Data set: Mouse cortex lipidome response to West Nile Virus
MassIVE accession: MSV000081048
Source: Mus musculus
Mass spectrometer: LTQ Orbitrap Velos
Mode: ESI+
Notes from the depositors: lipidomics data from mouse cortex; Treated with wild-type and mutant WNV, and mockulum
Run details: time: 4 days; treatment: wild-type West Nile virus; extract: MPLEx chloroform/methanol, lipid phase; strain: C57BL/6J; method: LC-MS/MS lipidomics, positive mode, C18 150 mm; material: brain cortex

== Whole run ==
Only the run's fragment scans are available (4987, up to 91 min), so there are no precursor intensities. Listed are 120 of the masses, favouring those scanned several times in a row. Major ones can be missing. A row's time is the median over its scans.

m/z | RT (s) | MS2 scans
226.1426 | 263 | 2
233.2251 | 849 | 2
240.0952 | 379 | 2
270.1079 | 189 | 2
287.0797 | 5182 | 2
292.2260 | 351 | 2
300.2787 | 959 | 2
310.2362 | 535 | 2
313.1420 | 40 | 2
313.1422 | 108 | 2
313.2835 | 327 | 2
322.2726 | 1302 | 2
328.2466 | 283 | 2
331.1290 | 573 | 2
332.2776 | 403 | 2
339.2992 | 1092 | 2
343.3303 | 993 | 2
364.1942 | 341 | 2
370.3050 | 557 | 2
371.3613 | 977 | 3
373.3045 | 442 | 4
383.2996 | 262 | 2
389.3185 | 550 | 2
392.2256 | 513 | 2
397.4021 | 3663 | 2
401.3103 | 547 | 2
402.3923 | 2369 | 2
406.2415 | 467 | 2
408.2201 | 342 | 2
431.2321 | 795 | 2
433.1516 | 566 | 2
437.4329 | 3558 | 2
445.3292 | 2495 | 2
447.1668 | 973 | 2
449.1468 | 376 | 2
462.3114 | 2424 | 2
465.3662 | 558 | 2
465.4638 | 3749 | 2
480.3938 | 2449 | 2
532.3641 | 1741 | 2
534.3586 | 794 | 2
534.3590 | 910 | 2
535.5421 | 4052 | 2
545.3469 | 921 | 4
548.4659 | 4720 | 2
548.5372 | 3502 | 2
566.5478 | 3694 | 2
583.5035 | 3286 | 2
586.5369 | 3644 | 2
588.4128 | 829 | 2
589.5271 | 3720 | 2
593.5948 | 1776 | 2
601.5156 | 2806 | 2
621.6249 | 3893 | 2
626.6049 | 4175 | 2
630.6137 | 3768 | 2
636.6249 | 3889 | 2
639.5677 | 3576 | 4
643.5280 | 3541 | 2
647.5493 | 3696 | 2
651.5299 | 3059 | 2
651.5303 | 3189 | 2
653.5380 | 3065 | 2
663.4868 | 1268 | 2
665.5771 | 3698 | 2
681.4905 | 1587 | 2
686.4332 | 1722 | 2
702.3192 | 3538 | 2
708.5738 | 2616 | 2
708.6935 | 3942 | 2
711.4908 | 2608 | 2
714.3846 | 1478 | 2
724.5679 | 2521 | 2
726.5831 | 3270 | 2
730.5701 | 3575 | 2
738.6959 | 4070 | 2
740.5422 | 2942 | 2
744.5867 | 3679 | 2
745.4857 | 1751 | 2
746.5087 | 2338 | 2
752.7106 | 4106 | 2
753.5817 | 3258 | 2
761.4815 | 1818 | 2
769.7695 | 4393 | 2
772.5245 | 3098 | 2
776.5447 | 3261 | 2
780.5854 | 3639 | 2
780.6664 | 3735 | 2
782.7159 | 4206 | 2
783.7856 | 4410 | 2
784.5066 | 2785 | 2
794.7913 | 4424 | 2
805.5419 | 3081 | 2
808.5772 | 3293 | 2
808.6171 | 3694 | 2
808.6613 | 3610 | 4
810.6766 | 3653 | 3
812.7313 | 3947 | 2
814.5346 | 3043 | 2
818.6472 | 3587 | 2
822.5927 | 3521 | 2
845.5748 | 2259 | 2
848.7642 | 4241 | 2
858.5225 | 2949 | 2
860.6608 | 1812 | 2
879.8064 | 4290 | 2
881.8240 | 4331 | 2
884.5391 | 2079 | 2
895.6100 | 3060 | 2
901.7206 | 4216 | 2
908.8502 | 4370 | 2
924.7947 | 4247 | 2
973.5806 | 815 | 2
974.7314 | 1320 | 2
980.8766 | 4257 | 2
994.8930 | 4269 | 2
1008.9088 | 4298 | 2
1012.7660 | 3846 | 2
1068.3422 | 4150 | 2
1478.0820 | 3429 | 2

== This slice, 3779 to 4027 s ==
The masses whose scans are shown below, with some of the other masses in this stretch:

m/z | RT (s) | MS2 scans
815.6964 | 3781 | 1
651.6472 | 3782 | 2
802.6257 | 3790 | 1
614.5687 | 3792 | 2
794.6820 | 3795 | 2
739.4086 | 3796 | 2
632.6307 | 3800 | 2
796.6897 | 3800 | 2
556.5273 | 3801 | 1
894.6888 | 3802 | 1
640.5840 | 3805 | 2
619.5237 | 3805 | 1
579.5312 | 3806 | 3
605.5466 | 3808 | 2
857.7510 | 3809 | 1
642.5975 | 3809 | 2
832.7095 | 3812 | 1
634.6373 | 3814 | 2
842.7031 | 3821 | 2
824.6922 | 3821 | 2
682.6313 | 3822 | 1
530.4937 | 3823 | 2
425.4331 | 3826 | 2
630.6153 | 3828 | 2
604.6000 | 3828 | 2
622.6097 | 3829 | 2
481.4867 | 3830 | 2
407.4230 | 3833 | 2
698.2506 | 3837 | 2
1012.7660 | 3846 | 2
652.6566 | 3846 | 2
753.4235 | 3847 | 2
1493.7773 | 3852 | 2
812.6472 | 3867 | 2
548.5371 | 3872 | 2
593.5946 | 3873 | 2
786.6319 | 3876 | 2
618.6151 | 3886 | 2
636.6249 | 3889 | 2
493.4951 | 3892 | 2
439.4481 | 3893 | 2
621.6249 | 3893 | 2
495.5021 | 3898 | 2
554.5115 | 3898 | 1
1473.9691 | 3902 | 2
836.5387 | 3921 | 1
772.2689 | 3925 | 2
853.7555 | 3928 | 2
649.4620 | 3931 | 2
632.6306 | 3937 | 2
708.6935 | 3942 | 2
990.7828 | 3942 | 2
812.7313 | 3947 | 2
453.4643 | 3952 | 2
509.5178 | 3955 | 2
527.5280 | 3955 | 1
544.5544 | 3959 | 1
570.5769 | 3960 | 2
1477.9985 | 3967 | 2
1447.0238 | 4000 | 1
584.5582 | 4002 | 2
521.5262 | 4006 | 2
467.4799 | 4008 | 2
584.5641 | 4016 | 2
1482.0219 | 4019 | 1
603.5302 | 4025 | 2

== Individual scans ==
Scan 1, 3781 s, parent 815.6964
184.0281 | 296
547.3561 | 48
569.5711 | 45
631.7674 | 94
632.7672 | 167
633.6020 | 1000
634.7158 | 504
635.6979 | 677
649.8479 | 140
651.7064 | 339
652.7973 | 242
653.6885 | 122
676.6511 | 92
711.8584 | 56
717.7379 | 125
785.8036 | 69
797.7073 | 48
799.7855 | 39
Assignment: Tentative composition C47H96N2O6P+.

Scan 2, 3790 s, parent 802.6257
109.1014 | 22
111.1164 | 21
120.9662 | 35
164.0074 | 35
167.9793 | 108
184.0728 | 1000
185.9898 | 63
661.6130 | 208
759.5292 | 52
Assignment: Ion formula C45H89NO8P+; adduct and structure open. Likely class: Glycerophospholipids.
Assigned peaks:
- 184.0728: C5H15NO4P+
- 661.6130: C43H81O4+

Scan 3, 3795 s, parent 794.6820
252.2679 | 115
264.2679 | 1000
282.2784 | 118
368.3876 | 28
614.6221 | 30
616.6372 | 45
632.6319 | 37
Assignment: Likely formula C48H93NO8 ([M+H-H2O]+, ion C48H92NO7+). Likely class: Sphingolipids.
Assigned peaks:
- 252.2679: C17H34N+
- 264.2679: C18H34N+
- 282.2784: C18H36NO+
- 616.6372: C42H82NO+

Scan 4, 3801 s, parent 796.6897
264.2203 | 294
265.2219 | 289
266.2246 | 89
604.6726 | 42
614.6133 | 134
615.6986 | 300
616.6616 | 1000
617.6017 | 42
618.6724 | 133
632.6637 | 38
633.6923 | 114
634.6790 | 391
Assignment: Tentative composition C48H92NO7+. What was isolated is the M+2 isotope of that ion.

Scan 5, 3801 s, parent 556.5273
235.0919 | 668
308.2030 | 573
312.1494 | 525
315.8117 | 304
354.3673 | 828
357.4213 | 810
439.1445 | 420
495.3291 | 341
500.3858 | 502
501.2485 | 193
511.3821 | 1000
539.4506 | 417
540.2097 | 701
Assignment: Tentative composition C34H70NO4+. A better scan would help confirm this.

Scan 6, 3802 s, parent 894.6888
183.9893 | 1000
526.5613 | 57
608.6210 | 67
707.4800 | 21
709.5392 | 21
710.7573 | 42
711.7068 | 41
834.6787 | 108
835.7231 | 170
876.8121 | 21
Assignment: Tentative composition C52H97NO8P+. A better scan would help confirm this.

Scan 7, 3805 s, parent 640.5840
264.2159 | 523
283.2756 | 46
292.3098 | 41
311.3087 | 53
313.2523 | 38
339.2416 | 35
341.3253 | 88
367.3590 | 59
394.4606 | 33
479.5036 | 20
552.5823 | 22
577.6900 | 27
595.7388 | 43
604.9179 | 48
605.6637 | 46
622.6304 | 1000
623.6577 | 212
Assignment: Tentative composition C39H78NO5+. Much of the strong signal is not assigned to this ion.

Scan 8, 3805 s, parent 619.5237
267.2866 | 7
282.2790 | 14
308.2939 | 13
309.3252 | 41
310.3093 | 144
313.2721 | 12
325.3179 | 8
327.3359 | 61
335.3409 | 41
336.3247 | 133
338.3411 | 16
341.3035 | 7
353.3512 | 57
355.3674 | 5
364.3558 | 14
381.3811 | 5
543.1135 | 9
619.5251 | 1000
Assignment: Tentative composition C37H72NaO5+. Another ion of the same compound would help confirm this.

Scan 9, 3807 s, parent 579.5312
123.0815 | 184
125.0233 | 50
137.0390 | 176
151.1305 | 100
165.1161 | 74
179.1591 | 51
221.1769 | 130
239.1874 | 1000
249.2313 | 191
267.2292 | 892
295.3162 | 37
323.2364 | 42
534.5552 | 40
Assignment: Ion formula C37H71O4+; adduct and structure open. A better scan would help confirm this.

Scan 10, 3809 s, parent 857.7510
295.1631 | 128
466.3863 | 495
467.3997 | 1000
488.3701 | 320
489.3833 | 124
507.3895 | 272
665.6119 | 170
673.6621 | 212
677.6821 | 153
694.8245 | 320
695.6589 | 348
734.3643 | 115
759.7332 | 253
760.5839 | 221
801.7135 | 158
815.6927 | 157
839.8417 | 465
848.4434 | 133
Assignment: Tentatively the lipid HexCer 44:1;O2 (C50H97NO8, [M+NH4]+). A better scan would help confirm this.
Assigned peaks:
- 295.1631: C15H23N2O4+
- 466.3863: C28H52NO4+
- 467.3997: C31H51N2O+
- 507.3895: C27H55O8+
- 677.6821: C48H87N+•
- 695.6589: C47H85NO2+•
- 759.7332: C49H95N2O3+
- 801.7135: C48H97O8+ loss of C2H4N2

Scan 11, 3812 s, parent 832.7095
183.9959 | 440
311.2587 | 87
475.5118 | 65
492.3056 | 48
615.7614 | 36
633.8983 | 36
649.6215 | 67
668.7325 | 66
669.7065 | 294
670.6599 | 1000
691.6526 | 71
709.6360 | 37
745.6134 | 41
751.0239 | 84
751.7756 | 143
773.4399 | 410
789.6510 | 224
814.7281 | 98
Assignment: Tentative composition C48H96NO9+. What was isolated is the M+2 isotope of that ion.

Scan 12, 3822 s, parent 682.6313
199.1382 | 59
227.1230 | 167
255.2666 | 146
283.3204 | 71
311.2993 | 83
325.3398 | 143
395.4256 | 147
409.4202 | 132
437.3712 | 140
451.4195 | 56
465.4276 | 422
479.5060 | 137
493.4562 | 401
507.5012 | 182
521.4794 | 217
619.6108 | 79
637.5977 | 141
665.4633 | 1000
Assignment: Tentative composition C42H84NO5+. Much of the strong signal is not assigned to this ion.

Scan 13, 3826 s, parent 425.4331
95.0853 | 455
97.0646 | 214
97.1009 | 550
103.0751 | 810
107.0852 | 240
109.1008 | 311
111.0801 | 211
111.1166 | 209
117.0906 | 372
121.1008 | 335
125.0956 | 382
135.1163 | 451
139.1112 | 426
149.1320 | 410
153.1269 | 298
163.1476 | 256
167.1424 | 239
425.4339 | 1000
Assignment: Ion formula C28H57O2+; adduct and structure open.
Assigned peaks:
- 95.0853: C7H11+
- 97.0646: C6H9O+
- 97.1009: C7H13+
- 103.0751: C5H11O2+
- 107.0852: C8H11+
- 109.1008: C8H13+
- 111.0801: C7H11O+
- 111.1166: C8H15+
- 117.0906: C6H13O2+
- 121.1008: C9H13+
- 125.0956: C8H13O+
- 135.1163: C10H15+
- 139.1112: C9H15O+
- 149.1320: C11H17+
- 153.1269: C10H17O+
- 163.1476: C12H19+
- 167.1424: C11H19O+
- 425.4339: C28H57O2+ precursor

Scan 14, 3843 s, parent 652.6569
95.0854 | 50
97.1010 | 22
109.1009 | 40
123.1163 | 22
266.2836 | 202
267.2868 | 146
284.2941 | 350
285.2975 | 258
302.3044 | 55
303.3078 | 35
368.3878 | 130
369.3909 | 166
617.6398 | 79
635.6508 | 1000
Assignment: Ion formula C42H86NO3+; adduct and structure open. Much of the strong signal is not assigned to this ion.

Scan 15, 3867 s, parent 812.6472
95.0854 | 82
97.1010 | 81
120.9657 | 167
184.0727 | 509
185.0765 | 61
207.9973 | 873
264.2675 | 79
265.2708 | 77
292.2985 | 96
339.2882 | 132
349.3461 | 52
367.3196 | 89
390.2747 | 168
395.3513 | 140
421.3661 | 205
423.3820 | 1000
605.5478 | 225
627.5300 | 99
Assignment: Ion formula C47H91NO7P+; adduct and structure open. Likely class: Glycerophospholipids.
Assigned peaks:
- 95.0854: C7H11+
- 97.1010: C7H13+
- 184.0727: C5H15NO4P+
- 264.2675: C18H34N+
- 292.2985: C20H38N+
- 339.2882: C21H39O3+
- 349.3461: C24H45O+
- 367.3196: C23H43O3+
- 390.2747: C20H41NO4P+
- 395.3513: C25H47O3+
- 421.3661: C27H49O3+
- 423.3820: C27H51O3+
- 605.5478: C39H73O4+

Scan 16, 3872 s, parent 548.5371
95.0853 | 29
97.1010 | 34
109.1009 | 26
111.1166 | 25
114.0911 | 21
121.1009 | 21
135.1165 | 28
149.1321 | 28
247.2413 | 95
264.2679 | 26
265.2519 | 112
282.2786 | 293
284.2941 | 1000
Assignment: Ion formula C36H70NO2+; adduct and structure open. Likely class: Fatty Acyls.
Assigned peaks:
- 247.2413: C18H31+
- 265.2519: C18H33O+
- 282.2786: C18H36NO+
- 284.2941: C18H38NO+

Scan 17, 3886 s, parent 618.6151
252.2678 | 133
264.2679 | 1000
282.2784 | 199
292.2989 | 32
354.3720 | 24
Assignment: The fragments point to ceramide: Cer 18:1;O2/23:0, C41H81NO3, [M+H-H2O]+.
Assigned peaks:
- 252.2678: C17H34N+
- 264.2679: C18H34N+
- 282.2784: C18H36NO+

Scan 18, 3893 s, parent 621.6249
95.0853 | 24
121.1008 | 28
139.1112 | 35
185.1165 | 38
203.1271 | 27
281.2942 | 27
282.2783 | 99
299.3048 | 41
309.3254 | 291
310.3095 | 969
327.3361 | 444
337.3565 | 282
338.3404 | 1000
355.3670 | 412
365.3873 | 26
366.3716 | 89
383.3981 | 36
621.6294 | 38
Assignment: Likely formula C40H80N2O2 ([M+H]+, ion C40H81N2O2+).
Chance of each structure for C40H80N2O2 [M+H]+:
- CCCCCCCCCCCCCCCCCCCC(=O)NCCNC(=O)CCCCCCCCCCCCCCCCC (in silico), p=21%
- other, p=79%
Assigned peaks:
- 282.2783: C18H36NO+
- 299.3048: C18H39N2O+
- 309.3254: C20H41N2+
- 310.3095: C20H40NO+
- 327.3361: C20H43N2O+
- 337.3565: C22H45N2+
- 338.3404: C22H44NO+
- 355.3670: C22H47N2O+
- 366.3716: C24H48NO+
- 621.6294: C40H81N2O2+ precursor

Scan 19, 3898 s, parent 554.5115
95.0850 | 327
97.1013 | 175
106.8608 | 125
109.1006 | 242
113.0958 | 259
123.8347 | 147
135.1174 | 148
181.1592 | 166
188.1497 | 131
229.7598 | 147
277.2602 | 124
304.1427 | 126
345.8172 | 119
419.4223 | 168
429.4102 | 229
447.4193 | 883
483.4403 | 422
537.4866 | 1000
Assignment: Ion formula C34H68NO4+; adduct and structure open.
Chance of each structure for C34H64O4 [M+NH4]+:
- 2-[(Z)-heptadec-10-enoyl]oxyheptadecanoic acid, CCCCCCC=CCCCCCCCCC(=O)OC(CCCCCCCCCCCCCCC)C(=O)O, p=8%
- 2-[(Z)-dodec-5-enoyl]oxydocosanoic acid, CCCCCCC=CCCCC(=O)OC(CCCCCCCCCCCCCCCCCCCC)C(=O)O, p=6%
- 2-[(Z)-octadec-9-enoyl]oxyhexadecanoic acid, CCCCCCCCC=CCCCCCCCC(=O)OC(CCCCCCCCCCCCCC)C(=O)O, p=5%
- 5-(9Z-hexadecenoyloxy)-octadecanoate, CCCCCCC=CCCCCCCCC(=O)OC(CCCCCCCCCCCCC)CCCC(=O)O, p=5%
- 2-[(Z)-tetradec-9-enoyl]oxyicosanoic acid, CCCCC=CCCCCCCCC(=O)OC(CCCCCCCCCCCCCCCCCC)C(=O)O, p=3%
- other, p=73%
Assigned peaks:
- 95.0850: C7H11+
- 97.1013: C7H13+
- 109.1006: C8H13+
- 113.0958: C7H13O+
- 135.1174: C10H15+
- 419.4223: C29H55O+
- 483.4403: C30H59O4+ loss of C4H9N
- 537.4866: C34H65O4+ loss of NH3

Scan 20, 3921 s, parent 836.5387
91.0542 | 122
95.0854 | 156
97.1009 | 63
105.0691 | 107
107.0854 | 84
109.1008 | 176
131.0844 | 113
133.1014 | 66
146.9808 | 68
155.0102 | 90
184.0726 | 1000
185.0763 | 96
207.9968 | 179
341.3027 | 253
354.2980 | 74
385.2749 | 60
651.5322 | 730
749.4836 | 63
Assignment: Likely formula C46H78NO10P ([M+H]+, ion C46H79NO10P+). Likely class: Glycerophospholipids.
Assigned peaks:
- 91.0542: C7H7+
- 95.0854: C7H11+
- 97.1009: C7H13+
- 105.0691: C8H9+
- 107.0854: C8H11+
- 109.1008: C8H13+
- 131.0844: C10H11+
- 133.1014: C10H13+
- 155.0102: C3H8O5P+
- 184.0726: C5H15NO4P+
- 341.3027: C21H41O3+
- 354.2980: C21H40NO3+

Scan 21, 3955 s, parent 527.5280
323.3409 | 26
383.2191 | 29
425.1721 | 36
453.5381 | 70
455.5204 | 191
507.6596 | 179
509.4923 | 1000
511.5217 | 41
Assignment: Tentative formulas, best first: C36H67N2+, score 0.16. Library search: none.

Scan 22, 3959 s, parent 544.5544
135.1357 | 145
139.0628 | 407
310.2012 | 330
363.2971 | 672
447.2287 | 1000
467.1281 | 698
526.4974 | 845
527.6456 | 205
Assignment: Tentative composition C34H72NO3+. What was isolated is the M+2 isotope of that ion.

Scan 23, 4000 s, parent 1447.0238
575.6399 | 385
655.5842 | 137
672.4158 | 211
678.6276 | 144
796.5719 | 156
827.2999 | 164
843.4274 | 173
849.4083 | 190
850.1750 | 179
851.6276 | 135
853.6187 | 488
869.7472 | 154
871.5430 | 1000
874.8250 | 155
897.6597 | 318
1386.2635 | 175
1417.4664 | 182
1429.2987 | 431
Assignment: Tentative composition C79H150NO17P2+. Another ion of the same compound would help confirm this. Much of the strong signal is not assigned to this ion.

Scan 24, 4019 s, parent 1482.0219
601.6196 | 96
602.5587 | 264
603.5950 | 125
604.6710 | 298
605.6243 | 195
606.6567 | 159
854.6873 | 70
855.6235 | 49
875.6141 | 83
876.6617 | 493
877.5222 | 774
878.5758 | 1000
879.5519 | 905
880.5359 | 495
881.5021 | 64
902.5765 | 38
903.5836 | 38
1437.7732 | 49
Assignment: Tentative composition C81H150NaO17P2+. What was isolated is the M+2 isotope of that ion.

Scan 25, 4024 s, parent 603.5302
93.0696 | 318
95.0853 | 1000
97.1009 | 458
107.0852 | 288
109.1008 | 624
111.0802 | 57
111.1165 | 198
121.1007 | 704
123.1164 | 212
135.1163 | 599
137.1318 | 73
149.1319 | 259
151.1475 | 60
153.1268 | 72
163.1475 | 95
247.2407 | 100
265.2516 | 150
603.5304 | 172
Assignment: Likely formula C39H72O5 ([M+H-H2O]+, ion C39H71O4+). Likely class: Glycerolipids.
Assigned peaks:
- 93.0696: C7H9+
- 95.0853: C7H11+
- 97.1009: C7H13+
- 107.0852: C8H11+
- 109.1008: C8H13+
- 111.0802: C7H11O+
- 111.1165: C8H15+
- 121.1007: C9H13+
- 123.1164: C9H15+
- 135.1163: C10H15+
- 137.1318: C10H17+
- 149.1319: C11H17+
- 151.1475: C11H19+
- 153.1268: C10H17O+
- 163.1475: C12H19+
- 247.2407: C18H31+
- 265.2516: C18H33O+
- 603.5304: C39H71O4+ precursor

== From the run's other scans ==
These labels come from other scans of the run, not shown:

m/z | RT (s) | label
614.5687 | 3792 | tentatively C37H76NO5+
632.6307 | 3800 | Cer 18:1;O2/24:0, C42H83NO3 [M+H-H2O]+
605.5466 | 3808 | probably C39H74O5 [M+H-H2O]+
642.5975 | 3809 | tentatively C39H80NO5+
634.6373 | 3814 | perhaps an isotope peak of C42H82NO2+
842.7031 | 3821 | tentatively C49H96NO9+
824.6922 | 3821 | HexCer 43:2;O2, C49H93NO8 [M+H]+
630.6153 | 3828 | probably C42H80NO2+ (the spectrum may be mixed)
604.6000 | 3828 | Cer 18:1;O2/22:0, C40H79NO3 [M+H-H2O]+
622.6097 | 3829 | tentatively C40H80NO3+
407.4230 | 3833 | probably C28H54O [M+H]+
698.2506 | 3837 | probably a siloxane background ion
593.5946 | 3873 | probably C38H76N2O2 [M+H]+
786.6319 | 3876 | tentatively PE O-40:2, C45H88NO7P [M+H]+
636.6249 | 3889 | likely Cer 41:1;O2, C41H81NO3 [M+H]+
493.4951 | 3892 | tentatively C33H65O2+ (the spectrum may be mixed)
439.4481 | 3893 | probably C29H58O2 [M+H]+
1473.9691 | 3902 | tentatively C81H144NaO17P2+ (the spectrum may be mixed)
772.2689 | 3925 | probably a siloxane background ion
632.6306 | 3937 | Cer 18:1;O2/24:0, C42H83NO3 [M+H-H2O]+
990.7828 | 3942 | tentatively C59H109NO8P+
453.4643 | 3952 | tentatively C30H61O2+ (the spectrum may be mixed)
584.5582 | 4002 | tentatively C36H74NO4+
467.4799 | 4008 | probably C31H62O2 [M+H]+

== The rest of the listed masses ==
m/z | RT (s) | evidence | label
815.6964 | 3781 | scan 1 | tentatively C47H96N2O6P+
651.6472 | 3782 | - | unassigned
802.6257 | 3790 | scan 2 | C45H89NO8P+
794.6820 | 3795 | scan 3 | probably C48H93NO8 [M+H-H2O]+
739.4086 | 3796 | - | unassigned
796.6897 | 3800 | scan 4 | perhaps an isotope peak of C48H92NO7+
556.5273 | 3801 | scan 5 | tentatively C34H70NO4+
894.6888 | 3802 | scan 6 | tentatively C52H97NO8P+
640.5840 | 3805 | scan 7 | tentatively C39H78NO5+ (the spectrum may be mixed)
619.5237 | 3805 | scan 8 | tentatively C37H72NaO5+
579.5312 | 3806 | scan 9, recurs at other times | probably C37H71O4+ (perhaps background, or a peak's tail)
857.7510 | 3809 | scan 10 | tentatively HexCer 44:1;O2, C50H97NO8 [M+NH4]+
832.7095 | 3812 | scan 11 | perhaps an isotope peak of C48H96NO9+
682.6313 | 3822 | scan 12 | tentatively C42H84NO5+ (the spectrum may be mixed)
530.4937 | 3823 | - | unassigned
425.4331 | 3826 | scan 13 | C28H57O2+
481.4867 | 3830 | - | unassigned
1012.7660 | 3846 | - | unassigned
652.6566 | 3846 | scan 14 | probably C42H86NO3+ (the spectrum may be mixed)
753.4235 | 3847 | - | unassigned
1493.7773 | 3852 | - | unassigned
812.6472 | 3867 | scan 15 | C47H91NO7P+
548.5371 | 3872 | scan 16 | C36H70NO2+
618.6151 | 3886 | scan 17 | Cer 18:1;O2/23:0, C41H81NO3 [M+H-H2O]+
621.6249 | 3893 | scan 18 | probably C40H80N2O2 [M+H]+
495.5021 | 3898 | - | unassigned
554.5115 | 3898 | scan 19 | C34H68NO4+
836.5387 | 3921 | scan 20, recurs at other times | probably C46H78NO10P [M+H]+ (perhaps background, or a peak's tail)
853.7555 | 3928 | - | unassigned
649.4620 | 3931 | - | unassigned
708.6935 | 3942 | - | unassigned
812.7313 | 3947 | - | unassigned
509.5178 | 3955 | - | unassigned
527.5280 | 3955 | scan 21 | unassigned
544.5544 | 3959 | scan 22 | perhaps an isotope peak of C34H72NO3+
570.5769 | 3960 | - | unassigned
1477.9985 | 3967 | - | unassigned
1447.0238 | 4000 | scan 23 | tentatively C79H150NO17P2+ (the spectrum may be mixed)
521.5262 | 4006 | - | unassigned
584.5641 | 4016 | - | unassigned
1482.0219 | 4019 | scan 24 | perhaps an isotope peak of C81H150NaO17P2+
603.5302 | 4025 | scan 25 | probably C39H72O5 [M+H-H2O]+